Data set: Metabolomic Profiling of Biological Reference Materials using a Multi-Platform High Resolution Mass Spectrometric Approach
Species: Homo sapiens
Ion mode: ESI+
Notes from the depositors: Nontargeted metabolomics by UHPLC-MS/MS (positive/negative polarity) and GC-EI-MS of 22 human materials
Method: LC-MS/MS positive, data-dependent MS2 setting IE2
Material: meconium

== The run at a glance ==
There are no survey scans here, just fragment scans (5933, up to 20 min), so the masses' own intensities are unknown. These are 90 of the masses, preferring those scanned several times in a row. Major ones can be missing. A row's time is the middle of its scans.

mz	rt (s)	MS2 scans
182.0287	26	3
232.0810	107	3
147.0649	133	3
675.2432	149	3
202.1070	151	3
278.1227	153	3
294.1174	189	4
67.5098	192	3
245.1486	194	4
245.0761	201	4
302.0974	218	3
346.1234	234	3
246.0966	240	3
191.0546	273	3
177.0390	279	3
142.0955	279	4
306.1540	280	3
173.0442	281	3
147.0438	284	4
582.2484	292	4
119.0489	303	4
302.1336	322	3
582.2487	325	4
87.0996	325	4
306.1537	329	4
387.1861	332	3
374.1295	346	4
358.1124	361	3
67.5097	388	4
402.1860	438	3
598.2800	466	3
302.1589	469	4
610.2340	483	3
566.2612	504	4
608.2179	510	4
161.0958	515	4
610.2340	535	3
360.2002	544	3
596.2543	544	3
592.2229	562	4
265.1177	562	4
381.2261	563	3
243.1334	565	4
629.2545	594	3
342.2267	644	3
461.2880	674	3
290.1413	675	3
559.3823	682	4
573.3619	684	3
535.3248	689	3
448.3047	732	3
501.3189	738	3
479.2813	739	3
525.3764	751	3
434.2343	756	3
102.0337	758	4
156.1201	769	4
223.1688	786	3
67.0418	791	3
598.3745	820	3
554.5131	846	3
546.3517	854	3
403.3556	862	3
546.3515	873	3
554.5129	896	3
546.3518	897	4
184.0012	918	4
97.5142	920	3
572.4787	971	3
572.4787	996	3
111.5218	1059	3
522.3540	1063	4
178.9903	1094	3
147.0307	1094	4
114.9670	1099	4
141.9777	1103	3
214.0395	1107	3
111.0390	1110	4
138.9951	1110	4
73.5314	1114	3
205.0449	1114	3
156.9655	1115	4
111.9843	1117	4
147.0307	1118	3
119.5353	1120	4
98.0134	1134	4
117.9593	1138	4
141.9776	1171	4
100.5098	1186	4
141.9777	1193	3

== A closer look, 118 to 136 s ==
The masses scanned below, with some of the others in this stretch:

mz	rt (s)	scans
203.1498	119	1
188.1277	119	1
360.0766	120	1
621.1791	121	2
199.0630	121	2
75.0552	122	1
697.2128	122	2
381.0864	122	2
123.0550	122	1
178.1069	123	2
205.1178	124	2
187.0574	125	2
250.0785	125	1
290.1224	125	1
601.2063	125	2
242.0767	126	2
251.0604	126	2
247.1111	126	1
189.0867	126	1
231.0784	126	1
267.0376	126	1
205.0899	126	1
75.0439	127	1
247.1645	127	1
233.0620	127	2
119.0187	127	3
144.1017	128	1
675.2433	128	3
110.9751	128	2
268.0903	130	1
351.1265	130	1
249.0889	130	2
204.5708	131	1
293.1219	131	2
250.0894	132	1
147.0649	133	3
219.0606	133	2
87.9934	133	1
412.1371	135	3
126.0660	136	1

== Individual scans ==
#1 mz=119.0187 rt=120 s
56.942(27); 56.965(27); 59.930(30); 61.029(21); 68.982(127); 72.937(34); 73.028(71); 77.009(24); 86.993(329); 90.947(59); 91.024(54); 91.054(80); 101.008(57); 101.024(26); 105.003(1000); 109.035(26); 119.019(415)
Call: Probably not a sample metabolite as such: magnesium adduct ion, MgC2H7O4+. (p = 0.97)

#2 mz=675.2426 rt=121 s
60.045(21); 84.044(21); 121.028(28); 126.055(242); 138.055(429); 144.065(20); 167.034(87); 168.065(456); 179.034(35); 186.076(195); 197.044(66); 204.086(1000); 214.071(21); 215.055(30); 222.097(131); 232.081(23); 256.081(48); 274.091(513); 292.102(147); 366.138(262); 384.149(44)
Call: 3'-SLN, CC(=O)NC1C(O)OC(CO)C(OC2OC(CO)C(O)C(OC3(C(=O)O)CC(O)C(NC(C)=O)C(C(O)C(O)CO)O3)C2O)C1O or a close isomer (C25H42N2O19, [M+H]+). (p = 1.00)

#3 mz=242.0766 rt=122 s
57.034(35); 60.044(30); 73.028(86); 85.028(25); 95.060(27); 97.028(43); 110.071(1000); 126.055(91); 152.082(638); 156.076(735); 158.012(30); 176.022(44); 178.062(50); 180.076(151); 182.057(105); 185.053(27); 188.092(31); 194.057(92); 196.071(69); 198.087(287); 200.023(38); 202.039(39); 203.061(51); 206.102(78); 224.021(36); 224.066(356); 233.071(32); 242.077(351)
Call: C9H12N3O5+; most likely C9H11N3O5 as [M+H]+. No structure assigned. (p = 0.96). Class: Carboxylic acids and derivatives.
Ranked candidates for C9H11N3O5 [M+H]+:
0.22 O=C(O)CC(=O)NC(Cc1cnc[nH]1)C(=O)O (in silico)
0.78 none of these

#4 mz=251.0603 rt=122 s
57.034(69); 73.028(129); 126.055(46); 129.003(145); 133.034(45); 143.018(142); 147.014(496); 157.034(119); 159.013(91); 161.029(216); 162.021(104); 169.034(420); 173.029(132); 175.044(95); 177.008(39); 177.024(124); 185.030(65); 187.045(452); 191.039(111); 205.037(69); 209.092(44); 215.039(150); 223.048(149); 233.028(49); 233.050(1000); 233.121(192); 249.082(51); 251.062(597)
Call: Losses from the precursor: H2O to 233.050, 2 H2O to 215.039, C2H4O2 to 191.039, CH2O2 + H2O to 187.045. Fragments with one fitting formula: 57.034 C3H5O+.

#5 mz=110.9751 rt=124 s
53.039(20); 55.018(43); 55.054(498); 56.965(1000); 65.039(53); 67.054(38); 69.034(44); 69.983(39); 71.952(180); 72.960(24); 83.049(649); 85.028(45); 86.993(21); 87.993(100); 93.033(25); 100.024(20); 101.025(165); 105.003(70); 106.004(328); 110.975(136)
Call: Probably not a sample metabolite as such: calcium adduct ion, CaC3H3O2+. (p = 0.67)

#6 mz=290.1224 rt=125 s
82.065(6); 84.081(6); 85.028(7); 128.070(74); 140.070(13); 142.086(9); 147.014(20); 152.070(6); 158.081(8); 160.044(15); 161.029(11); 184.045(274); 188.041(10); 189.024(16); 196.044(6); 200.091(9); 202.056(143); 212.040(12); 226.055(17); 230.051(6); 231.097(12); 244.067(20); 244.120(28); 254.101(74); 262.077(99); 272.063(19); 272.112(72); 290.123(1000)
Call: Tentative composition C12H20NO7+. (p = 0.59)

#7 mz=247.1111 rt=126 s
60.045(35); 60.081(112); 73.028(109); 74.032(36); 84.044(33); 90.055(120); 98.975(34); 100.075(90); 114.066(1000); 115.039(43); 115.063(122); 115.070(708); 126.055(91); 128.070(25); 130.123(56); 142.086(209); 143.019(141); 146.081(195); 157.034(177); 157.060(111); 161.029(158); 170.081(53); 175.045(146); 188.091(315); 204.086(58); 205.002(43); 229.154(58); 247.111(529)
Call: Losses from the precursor: C5H8O4 to 115.070. Fragments with one fitting formula: 157.060 C6H9N2O3+, 146.081 C6H12NO3+, 142.086 C7H12NO2+, 90.055 C3H8NO2+, 60.081 C3H10N+.

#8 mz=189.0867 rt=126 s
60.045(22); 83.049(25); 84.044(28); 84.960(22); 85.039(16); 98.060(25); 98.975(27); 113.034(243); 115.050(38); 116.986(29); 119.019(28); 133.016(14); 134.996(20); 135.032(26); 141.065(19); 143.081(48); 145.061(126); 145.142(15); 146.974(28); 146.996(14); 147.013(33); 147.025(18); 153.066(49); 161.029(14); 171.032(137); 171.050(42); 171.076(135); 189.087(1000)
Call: Ion formula C7H13N2O4+; adduct and structure open. A better scan would help confirm this. (p = 0.91)

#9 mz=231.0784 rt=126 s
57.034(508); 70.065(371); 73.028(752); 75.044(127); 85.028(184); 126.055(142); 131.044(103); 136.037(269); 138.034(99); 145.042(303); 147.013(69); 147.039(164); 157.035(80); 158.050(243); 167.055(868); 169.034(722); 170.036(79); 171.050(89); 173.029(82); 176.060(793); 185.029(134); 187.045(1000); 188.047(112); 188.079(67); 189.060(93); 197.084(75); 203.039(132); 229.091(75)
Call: Fragments with one fitting formula: 126.055 C6H8NO2+, 85.028 C4H5O2+, 73.028 C3H5O2+, 70.065 C4H8N+, 57.034 C3H5O+.

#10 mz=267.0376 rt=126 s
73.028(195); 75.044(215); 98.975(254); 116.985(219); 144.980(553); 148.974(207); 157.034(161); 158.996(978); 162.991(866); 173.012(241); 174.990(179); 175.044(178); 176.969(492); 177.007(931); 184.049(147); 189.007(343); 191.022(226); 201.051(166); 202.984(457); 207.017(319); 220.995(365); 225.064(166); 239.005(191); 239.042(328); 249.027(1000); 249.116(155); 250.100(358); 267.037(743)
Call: Losses from the precursor: H2O to 249.027, CO to 239.042, C2H6O to 220.995, C2H4O2 to 207.017. Fragments with one fitting formula: 75.044 C3H7O2+, 73.028 C3H5O2+.

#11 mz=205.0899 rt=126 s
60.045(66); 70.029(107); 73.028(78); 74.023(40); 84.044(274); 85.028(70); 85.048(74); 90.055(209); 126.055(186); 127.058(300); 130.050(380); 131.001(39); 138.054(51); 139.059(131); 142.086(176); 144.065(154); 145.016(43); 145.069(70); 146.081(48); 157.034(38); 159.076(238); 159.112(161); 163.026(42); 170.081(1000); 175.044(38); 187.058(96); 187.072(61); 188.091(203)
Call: Ion formula C8H14NO5+; adduct and structure open. What was isolated is the M+1 isotope of that ion.

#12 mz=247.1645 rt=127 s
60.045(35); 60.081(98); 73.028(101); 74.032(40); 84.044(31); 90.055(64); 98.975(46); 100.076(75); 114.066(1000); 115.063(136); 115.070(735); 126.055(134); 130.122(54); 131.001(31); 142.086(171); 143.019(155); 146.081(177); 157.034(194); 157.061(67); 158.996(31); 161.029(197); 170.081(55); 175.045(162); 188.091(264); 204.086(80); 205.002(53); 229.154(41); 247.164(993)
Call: Ion formula C11H23N2O4+; adduct and structure open. A better scan would help confirm this.

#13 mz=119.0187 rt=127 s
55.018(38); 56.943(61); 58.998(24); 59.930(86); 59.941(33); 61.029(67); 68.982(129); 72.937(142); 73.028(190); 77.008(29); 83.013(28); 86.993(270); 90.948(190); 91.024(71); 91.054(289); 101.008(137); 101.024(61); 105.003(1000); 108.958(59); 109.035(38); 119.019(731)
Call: Probably not a sample metabolite as such: magnesium adduct ion, MgC2H7O4+. (p = 0.87)

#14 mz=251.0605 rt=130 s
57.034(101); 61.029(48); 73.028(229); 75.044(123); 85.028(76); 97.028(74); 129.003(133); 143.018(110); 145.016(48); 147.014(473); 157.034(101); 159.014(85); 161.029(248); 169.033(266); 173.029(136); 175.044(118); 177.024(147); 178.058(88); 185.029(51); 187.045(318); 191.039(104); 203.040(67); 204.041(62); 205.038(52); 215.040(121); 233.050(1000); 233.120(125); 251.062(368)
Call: Losses from the precursor: H2O to 233.050, 2 H2O to 215.040, C2H4O2 to 191.039, CH2O2 + H2O to 187.045. Fragments with one fitting formula: 57.034 C3H5O+.

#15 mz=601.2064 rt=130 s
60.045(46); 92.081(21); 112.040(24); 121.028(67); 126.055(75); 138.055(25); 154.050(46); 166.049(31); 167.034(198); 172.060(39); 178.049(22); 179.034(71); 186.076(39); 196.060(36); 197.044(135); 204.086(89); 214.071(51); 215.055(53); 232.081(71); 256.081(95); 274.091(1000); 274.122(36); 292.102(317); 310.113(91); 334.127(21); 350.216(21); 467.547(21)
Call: Tentatively alpha-Neu5Ac-(2->8)-Neu5Ac, CC(=O)NC1C(O)CC(OC(CO)C(O)C2OC(O)(C(=O)O)CC(O)C2NC(C)=O)(C(=O)O)OC1C(O)C(O)CO or a related isomer (C22H36N2O17, [M+H]+). (p = 0.52). Class: Organooxygen compounds.
Ranked candidates for C22H36N2O17 [M+H]+:
0.35 alpha-Neu5Ac-(2->8)-Neu5Ac, CC(=O)NC1C(O)CC(OC(CO)C(O)C2OC(O)(C(=O)O)CC(O)C2NC(C)=O)(C(=O)O)OC1C(O)C(O)CO
0.10 alpha-NeuNAc-(2->9)-NeuNAc, CC(=O)NC1C(O)CC(O)(C(=O)O)OC1C(O)C(O)COC1(C(=O)O)CC(O)C(NC(C)=O)C(C(O)C(O)CO)O1
0.55 none of these

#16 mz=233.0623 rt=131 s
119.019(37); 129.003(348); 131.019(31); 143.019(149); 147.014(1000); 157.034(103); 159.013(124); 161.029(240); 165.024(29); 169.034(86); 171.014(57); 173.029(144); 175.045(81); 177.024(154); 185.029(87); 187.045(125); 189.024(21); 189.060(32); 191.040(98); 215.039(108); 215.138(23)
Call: Tentative composition C7H14NaO7+. The call may need more than this one scan. Some main peaks are unassigned, so the spectrum may be mixed.

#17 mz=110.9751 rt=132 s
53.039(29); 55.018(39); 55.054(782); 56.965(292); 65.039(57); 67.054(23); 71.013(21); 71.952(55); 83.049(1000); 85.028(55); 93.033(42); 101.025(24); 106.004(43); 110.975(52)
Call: Probably not a sample metabolite as such: calcium adduct ion, CaC3H3O2+. (p = 0.67)

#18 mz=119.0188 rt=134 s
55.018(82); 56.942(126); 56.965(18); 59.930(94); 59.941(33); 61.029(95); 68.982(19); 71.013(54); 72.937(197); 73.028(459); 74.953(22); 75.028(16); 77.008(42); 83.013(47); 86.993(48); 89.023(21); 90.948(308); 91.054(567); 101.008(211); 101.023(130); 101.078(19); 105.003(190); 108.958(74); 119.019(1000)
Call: Probably not a sample metabolite as such: magnesium adduct ion, MgC2H7O4+. A better scan would help confirm this. (p = 0.85)

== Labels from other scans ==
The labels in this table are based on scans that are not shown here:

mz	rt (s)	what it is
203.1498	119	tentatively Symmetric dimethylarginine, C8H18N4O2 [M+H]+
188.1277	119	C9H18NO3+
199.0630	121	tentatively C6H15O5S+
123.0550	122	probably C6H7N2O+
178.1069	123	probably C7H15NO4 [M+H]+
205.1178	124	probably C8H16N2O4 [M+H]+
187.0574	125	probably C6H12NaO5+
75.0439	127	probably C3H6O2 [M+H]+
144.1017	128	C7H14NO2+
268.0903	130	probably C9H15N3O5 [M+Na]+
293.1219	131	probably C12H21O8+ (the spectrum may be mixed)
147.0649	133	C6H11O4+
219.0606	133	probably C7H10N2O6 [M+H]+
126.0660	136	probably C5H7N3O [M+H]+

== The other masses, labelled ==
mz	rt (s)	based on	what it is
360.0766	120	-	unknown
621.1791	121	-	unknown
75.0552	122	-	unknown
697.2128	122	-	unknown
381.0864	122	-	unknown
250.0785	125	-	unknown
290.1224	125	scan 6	tentatively C12H20NO7+
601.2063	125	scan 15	tentatively alpha-Neu5Ac-(2->8)-Neu5Ac or an isomer, C22H36N2O17 [M+H]+
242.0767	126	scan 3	probably C9H11N3O5 [M+H]+
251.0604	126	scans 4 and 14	unknown
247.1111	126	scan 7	unknown
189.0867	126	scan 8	probably C7H13N2O4+
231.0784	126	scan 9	unknown
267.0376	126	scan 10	unknown
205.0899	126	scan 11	perhaps an isotope peak of C8H14NO5+
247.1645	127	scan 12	probably C11H23N2O4+
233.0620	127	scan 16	tentatively C7H14NaO7+ (the spectrum may be mixed)
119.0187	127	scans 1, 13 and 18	probably a magnesium adduct ion
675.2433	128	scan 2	3'-SLN or an isomer, C25H42N2O19 [M+H]+
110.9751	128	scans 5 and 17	probably a calcium adduct ion
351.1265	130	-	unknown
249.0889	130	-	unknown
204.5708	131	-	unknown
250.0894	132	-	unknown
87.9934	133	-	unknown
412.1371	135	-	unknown